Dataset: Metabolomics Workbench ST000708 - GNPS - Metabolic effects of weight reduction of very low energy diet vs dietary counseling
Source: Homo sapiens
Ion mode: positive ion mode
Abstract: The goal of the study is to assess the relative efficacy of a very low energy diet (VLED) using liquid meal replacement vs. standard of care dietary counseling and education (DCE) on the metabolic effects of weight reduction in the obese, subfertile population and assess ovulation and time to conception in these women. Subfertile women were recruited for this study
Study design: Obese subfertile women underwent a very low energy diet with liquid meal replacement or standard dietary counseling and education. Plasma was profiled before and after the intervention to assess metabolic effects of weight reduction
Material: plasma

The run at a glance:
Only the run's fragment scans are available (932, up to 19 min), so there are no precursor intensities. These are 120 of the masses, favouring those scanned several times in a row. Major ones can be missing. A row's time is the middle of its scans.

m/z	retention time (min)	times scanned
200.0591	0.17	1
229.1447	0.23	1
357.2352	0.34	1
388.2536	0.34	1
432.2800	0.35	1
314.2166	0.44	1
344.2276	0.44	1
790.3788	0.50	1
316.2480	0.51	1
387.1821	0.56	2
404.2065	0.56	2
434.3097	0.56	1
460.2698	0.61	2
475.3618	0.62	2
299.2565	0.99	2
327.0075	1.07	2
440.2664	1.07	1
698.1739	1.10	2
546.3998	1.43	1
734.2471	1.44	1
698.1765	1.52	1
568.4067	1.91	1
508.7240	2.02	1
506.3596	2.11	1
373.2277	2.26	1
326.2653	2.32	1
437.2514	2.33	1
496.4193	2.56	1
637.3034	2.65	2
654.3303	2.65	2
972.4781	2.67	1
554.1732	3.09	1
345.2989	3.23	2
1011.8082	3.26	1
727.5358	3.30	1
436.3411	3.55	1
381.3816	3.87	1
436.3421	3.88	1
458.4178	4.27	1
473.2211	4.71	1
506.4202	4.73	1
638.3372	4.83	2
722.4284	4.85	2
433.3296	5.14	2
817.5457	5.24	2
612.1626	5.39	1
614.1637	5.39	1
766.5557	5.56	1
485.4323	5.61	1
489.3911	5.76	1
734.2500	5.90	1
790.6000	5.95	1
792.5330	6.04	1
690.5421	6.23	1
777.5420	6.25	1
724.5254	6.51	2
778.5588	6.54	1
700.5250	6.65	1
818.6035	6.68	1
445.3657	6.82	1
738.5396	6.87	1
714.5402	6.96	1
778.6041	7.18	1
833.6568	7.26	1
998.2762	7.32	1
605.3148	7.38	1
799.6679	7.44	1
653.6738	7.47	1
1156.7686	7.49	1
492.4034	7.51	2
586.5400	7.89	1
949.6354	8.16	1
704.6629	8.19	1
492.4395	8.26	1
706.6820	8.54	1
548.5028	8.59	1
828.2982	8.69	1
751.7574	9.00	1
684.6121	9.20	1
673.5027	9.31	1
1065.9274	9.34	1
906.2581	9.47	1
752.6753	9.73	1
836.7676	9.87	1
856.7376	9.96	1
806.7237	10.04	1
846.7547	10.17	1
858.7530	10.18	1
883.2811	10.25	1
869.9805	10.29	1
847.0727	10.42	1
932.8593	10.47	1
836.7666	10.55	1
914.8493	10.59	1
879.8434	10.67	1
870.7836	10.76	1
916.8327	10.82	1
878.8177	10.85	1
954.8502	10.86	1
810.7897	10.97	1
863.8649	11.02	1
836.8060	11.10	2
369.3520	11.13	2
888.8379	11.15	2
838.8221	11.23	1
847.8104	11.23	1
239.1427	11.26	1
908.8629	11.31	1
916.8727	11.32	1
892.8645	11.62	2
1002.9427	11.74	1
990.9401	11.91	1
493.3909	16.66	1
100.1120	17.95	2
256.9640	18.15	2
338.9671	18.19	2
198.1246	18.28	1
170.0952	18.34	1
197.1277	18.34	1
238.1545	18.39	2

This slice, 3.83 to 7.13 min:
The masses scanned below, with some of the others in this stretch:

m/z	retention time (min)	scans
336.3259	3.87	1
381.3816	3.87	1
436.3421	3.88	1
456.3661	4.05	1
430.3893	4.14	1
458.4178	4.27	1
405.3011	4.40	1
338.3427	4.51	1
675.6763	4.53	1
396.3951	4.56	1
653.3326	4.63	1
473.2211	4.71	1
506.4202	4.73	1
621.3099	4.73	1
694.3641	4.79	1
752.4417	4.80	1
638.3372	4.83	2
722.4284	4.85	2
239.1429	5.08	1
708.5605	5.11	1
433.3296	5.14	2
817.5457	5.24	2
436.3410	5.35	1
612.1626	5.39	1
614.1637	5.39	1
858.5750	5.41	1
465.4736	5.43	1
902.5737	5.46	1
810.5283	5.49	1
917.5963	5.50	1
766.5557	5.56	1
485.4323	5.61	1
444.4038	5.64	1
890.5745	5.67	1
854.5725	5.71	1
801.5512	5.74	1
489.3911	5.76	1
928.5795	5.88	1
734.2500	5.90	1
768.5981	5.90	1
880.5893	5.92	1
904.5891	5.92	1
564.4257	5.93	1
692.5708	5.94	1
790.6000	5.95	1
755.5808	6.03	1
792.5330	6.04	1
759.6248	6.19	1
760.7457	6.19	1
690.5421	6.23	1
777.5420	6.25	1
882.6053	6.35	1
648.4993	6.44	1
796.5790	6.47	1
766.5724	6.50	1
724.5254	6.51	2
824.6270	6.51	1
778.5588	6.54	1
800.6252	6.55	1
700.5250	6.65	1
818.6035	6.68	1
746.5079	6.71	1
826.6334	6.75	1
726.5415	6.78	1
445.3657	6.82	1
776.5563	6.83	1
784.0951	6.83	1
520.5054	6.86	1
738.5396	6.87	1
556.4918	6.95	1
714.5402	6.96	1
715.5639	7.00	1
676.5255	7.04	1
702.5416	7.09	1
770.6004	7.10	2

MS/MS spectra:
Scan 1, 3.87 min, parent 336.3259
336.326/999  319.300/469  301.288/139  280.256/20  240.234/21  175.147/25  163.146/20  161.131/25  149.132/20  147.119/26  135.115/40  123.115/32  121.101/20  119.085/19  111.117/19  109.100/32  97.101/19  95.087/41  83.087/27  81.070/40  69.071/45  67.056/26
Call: The ion is C22H42NO+. Confidence 0.99.
Peaks: 69.071 C5H9+; 81.070 C6H9+; 97.101 C7H13+; 109.100 C8H13+; 119.085 C9H11+; 121.101 C9H13+; 149.132 C11H17+; 161.131 C12H17+; 175.147 C13H19+; 301.288 C22H37+ loss of H2O + NH3; 319.300 C22H39O+ loss of NH3; 336.326 C22H42NO+ precursor

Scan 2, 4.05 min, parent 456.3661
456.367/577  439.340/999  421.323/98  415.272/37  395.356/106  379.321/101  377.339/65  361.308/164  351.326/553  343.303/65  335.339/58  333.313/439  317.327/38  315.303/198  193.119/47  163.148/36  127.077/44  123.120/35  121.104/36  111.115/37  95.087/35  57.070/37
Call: Likely formula C26H46O5 ([M+NH4]+, ion C26H50NO5+). Confidence 0.97.
Chance of each structure for C26H46O5 [M+NH4]+: CCCCCCCCCCCCCCCCCC=C1CC(CO)(COC(C)=O)OC1=O (0.46); none of these (0.54)
Peaks: 315.303 C23H39+; 333.313 C23H41O+; 351.326 C23H43O2+; 361.308 C24H41O2+; 377.339 C25H45O2+ loss of CH5NO3; 379.321 C24H43O3+ loss of C2H7NO2; 439.340 C26H47O5+ loss of NH3; 456.367 C26H50NO5+ precursor

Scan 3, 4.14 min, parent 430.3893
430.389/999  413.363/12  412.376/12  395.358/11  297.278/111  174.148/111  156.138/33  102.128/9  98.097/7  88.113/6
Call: Likely formula C25H51NO4 ([M+H]+, ion C25H52NO4+). Confidence 0.97. Likely class: Fatty Acyls.
Chance of each structure for C25H51NO4 [M+H]+: CCCCCCCCCCCCCCCC(=O)OC(C)CN(CC(C)O)CC(C)O (in silico) (0.17); none of these (0.83)
Peaks: 88.113 C5H14N+; 98.097 C6H12N+; 102.128 C6H16N+; 156.138 C9H18NO+; 174.148 C9H20NO2+; 297.278 C19H37O2+; 412.376 C25H50NO3+ loss of H2O; 413.363 C25H49O4+ loss of NH3; 430.389 C25H52NO4+ precursor

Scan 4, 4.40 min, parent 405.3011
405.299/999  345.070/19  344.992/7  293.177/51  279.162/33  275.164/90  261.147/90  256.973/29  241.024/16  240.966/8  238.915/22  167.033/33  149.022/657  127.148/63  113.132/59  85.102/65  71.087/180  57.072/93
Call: Likely formula C25H40O4 ([M+H]+, ion C25H41O4+). A better scan would help confirm this. Confidence 0.83.
Chance of each structure for C25H40O4 [M+H]+: 2-O-(6-methylheptyl) 1-O-nonyl benzene-1,2-dicarboxylate, CCCCCCCCCOC(=O)c1ccccc1C(=O)OCCCCCC(C)C (0.06); CC(C)CCCCCCOC(=O)c1ccccc1C(=O)OCCCCCC(C)C (0.05); 2-(15-methylhexadecoxycarbonyl)benzoic acid, CC(C)CCCCCCCCCCCCCCOC(=O)c1ccccc1C(=O)O (0.04); 2-(14-methylhexadecoxycarbonyl)benzoic acid, CCC(C)CCCCCCCCCCCCCOC(=O)c1ccccc1C(=O)O (0.03); CCCCCCCCCOC(=O)c1ccccc1C(=O)OC(C)CCCC(C)C (0.03); none of these (0.79)
Peaks: 113.132 C8H17+; 127.148 C9H19+; 149.022 C8H5O3+; 167.033 C8H7O4+; 261.147 C16H21O3+; 275.164 C17H23O3+; 405.299 C25H41O4+ precursor

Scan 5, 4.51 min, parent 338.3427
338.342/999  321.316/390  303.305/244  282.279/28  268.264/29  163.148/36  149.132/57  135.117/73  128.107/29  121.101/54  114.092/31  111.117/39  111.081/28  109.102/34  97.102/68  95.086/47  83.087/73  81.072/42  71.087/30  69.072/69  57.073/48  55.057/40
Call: The ion is C22H44NO+. Confidence 1.00.
Peaks: 95.086 C7H11+; 97.102 C7H13+; 109.102 C8H13+; 111.081 C7H11O+; 111.117 C8H15+; 114.092 C6H12NO+; 121.101 C9H13+; 128.107 C7H14NO+; 135.117 C10H15+; 149.132 C11H17+; 163.148 C12H19+; 268.264 C17H34NO+ loss of C5H10; 282.279 C18H36NO+ loss of C4H8; 303.305 C22H39+ loss of H2O + NH3; 321.316 C22H41O+ loss of NH3; 338.342 C22H44NO+ precursor

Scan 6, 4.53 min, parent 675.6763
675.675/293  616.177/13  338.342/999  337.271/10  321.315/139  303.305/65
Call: The ion is C44H87N2O2+. Confidence 0.98.
Peaks: 303.305 C22H39+; 321.315 C22H41O+; 338.342 C22H44NO+; 675.675 C44H87N2O2+ precursor

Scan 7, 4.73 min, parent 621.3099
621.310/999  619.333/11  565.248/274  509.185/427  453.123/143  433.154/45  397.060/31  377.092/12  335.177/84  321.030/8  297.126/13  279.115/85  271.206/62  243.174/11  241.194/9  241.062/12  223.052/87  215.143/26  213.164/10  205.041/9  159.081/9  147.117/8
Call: Likely formula C33H50O7P2 ([M+H]+, ion C33H51O7P2+). Confidence 0.95.
Peaks: 215.143 C15H19O+; 223.052 C11H12O3P+; 271.206 C19H27O+; 397.060 C17H19O7P2+; 433.154 C19H31O7P2+; 453.123 C21H27O7P2+; 509.185 C25H35O7P2+; 565.248 C29H43O7P2+ loss of C4H8; 621.310 C33H51O7P2+ precursor

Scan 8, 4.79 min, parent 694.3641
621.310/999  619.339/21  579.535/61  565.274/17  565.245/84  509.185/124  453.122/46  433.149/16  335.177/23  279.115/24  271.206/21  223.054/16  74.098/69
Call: Formula candidates: C32H56NO15+, score 0.23. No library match.

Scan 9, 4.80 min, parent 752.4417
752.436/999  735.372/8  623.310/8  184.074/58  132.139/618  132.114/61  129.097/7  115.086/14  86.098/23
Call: Low-mass fragments fit 132.139 C7H18NO+, 132.114 C5H14N3O+. No formula scored well. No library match.

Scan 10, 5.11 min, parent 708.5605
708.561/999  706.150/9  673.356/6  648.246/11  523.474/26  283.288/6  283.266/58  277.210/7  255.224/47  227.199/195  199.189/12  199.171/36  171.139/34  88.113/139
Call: Ion formula probably C38H78NO10+. This spectrum alone may not be enough to confirm it.

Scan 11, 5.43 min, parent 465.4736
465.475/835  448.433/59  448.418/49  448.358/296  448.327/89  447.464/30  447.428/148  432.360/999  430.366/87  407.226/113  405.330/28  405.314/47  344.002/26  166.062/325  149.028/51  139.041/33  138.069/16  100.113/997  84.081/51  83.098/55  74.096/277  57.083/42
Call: Low-mass fragments fit 100.113 C6H14N+, 84.081 C5H10N+, 74.096 C4H12N+. No formula scored well. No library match.

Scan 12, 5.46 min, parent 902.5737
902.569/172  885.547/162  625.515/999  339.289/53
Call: Likely formula C47H81O13P ([M+NH4]+, ion C47H85NO13P+). Confidence 1.00.
Peaks: 339.289 C21H39O3+; 885.547 C47H82O13P+ loss of NH3; 902.569 C47H85NO13P+ precursor

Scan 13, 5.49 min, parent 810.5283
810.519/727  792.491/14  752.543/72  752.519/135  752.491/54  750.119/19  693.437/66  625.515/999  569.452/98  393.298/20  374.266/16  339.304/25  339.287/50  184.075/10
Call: Level 3: PS 38:5 | C44H76NO10P | [M+H]+.
Peaks: 339.287 C21H39O3+; 569.452 C30H66O7P+; 752.519 C42H75NO8P+ loss of C2H2O2; 810.519 C44H77NO10P+ precursor

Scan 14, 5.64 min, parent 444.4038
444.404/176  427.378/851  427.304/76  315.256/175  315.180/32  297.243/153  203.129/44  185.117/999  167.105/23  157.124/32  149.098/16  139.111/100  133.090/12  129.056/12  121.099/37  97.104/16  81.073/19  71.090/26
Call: The ion is C26H54NO4+. Another ion of the same compound would help confirm this. Confidence 0.94.
Peaks: 139.111 C9H15O+; 185.117 C10H17O3+; 203.129 C10H19O4+; 427.378 C26H51O4+ loss of NH3; 444.404 C26H54NO4+ precursor

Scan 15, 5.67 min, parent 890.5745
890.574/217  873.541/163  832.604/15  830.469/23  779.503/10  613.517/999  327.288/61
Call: [M+NH4]+ of PI 37:4, C46H81O13P (rule-based lipid annotation).
Peaks: 327.288 C20H39O3+; 613.517 C40H69O4+; 890.574 C46H85NO13P+ precursor

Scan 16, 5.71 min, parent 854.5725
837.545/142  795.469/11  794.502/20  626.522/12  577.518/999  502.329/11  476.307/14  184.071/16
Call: phosphatidylinositol; PI 34:1; C43H81O13P; [M+NH4]+.
Peaks: 577.518 C37H69O4+; 837.545 C43H82O13P+ loss of NH3

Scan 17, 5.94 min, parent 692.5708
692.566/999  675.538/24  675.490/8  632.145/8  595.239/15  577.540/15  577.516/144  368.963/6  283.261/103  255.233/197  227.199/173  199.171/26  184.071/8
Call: Likely formula C38H74O9 ([M+NH4]+, ion C38H78NO9+). Confidence 0.86.
Chance of each structure for C38H74O9 [M+NH4]+: CCCCCCCCCCCCCC(=O)OCCOCCOCCOCCOCCOCCOC(=O)CCCCCCCCCCC (in silico) (0.22); none of these (0.78)
Peaks: 227.199 C14H27O2+; 255.233 C16H31O2+; 577.516 C37H69O4+; 675.538 C38H75O9+ loss of NH3; 692.566 C38H78NO9+ precursor

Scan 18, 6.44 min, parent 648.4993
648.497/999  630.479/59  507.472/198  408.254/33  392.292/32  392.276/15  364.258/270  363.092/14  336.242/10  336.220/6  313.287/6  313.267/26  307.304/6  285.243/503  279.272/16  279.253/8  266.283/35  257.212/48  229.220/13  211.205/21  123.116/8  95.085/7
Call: The ion is C35H71NO7P+.

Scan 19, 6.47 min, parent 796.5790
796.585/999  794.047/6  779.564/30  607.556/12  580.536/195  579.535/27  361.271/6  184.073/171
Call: Ion formula probably C45H83NO8P+. Confidence 0.65.
Peaks: 184.073 C5H15NO4P+; 579.535 C37H71O4+; 796.585 C45H83NO8P+ precursor

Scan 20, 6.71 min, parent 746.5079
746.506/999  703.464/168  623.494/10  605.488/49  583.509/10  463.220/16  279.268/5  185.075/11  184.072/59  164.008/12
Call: The ion is C41H74NNaO7P+. Confidence 0.93. Likely class: Glycerophospholipids. Another ion of the same compound would help confirm this.
Peaks: 164.008 C2H8NNaO4P+; 463.220 C23H37NaO6P+; 605.488 C39H66NaO3+; 703.464 C39H69NaO7P+ loss of C2H5N; 746.506 C41H74NNaO7P+ precursor

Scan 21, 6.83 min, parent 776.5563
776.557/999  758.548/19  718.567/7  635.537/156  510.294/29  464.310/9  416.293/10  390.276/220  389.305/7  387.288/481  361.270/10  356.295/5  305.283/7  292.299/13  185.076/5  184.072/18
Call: Likely formula C45H78NO7P ([M+H]+, ion C45H79NO7P+). Confidence 0.99.
Peaks: 387.288 C25H39O3+; 390.276 C20H41NO4P+; 510.294 C27H45NO6P+; 776.557 C45H79NO7P+ precursor

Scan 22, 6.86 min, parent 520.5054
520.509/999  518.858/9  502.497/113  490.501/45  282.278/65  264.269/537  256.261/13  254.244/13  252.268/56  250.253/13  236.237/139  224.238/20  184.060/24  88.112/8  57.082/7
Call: Cer 18:1;O2/16:0, C34H67NO3, [M+H-H2O]+; ceramide by its class-specific fragments. Double-bond positions are not determined.
Peaks: 236.237 C16H30N+; 252.268 C17H34N+; 264.269 C18H34N+; 282.278 C18H36NO+; 502.497 C34H64NO+ loss of H2O; 520.509 C34H66NO2+ precursor

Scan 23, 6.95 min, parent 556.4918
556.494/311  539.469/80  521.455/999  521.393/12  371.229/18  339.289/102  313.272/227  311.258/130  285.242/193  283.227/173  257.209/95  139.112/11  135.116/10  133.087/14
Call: Fragments are those of a diacylglycerol. Mass fits DG 30:1, C33H62O5, as [M+NH4]+.
Peaks: 283.227 C17H31O3+; 285.242 C17H33O3+; 311.258 C19H35O3+; 313.272 C19H37O3+; 339.289 C21H39O3+; 521.455 C33H61O4+ loss of H2O + NH3; 539.469 C33H63O5+ loss of NH3; 556.494 C33H66NO5+ precursor

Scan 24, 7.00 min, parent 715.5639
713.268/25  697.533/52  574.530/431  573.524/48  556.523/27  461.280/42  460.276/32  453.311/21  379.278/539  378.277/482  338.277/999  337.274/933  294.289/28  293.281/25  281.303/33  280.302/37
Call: Ion formula probably C41H80O7P+. Confidence 0.73.
Peaks: 337.274 C21H37O3+; 378.277 C23H38O4+•; 573.524 C38H69O3+; 574.530 C38H70O3+•

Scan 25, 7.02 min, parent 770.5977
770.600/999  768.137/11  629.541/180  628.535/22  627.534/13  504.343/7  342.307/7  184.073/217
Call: A weak lead: PC O-36:4, C44H82NO7P, [M+H]+. What was isolated is the M+2 isotope of that ion. Confidence 0.69.

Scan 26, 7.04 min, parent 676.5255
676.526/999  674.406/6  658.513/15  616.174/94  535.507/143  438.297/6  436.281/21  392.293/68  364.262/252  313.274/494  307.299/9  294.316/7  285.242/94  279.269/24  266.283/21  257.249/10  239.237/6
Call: C37H74NO7P, [M+H]+: PE O-32:1 or an isomer (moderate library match). Sum composition; the individual chains are not resolved.
Peaks: 239.237 C16H31O+; 257.249 C16H33O2+; 266.283 C18H36N+; 285.242 C17H33O3+; 313.274 C19H37O3+; 392.293 C20H43NO4P+; 676.526 C37H75NO7P+ precursor

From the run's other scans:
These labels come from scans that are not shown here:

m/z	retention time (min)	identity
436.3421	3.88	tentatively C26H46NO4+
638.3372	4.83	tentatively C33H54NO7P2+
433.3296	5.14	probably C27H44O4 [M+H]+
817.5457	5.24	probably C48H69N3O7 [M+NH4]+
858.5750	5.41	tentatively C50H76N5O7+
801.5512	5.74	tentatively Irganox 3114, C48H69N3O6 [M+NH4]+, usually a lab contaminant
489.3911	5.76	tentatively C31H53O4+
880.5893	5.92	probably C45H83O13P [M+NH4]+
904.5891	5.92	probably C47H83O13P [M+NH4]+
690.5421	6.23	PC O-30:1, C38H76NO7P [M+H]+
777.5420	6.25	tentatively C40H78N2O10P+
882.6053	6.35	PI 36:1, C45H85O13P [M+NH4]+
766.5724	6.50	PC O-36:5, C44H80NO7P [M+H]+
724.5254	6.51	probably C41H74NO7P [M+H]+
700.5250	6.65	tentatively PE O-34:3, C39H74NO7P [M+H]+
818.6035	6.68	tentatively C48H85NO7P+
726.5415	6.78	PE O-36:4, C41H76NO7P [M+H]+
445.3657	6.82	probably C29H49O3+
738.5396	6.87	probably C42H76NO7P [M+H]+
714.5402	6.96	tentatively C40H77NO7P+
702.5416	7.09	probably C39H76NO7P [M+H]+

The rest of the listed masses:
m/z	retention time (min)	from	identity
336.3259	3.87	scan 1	C22H42NO+
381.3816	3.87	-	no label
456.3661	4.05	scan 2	probably C26H46O5 [M+NH4]+
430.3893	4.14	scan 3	probably C25H51NO4 [M+H]+
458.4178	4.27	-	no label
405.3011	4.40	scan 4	probably C25H40O4 [M+H]+
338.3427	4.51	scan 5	C22H44NO+
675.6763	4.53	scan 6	C44H87N2O2+
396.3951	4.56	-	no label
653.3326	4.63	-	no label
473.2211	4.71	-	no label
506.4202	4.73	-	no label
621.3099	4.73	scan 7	probably C33H50O7P2 [M+H]+
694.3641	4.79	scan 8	no label
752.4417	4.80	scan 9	no label
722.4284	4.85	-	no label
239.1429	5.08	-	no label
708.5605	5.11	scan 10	tentatively C38H78NO10+
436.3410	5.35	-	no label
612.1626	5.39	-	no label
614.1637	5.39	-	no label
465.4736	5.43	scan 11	no label
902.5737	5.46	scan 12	probably C47H81O13P [M+NH4]+
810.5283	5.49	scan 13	PS 38:5, C44H76NO10P [M+H]+
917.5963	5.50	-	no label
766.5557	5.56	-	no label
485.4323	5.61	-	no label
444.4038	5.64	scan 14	probably C26H54NO4+
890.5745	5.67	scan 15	PI 37:4, C46H81O13P [M+NH4]+
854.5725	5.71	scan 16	PI 34:1, C43H81O13P [M+NH4]+
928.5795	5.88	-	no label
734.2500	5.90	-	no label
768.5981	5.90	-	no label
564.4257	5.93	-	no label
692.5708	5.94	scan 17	probably C38H74O9 [M+NH4]+
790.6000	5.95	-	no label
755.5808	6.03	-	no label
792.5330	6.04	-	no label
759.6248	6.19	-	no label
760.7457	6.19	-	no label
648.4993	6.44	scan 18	probably C35H71NO7P+
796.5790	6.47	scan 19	tentatively C45H83NO8P+
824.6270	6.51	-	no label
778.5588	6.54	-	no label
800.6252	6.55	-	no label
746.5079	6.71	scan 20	probably C41H74NNaO7P+
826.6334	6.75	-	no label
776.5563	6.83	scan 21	probably C45H78NO7P [M+H]+
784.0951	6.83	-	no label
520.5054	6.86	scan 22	Cer 18:1;O2/16:0, C34H67NO3 [M+H-H2O]+
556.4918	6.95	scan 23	DG 30:1, C33H62O5 [M+NH4]+
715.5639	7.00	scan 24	tentatively C41H80O7P+
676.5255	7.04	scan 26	tentatively PE O-32:1 or an isomer, C37H74NO7P [M+H]+
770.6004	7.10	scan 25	perhaps an isotope peak of C44H83NO7P+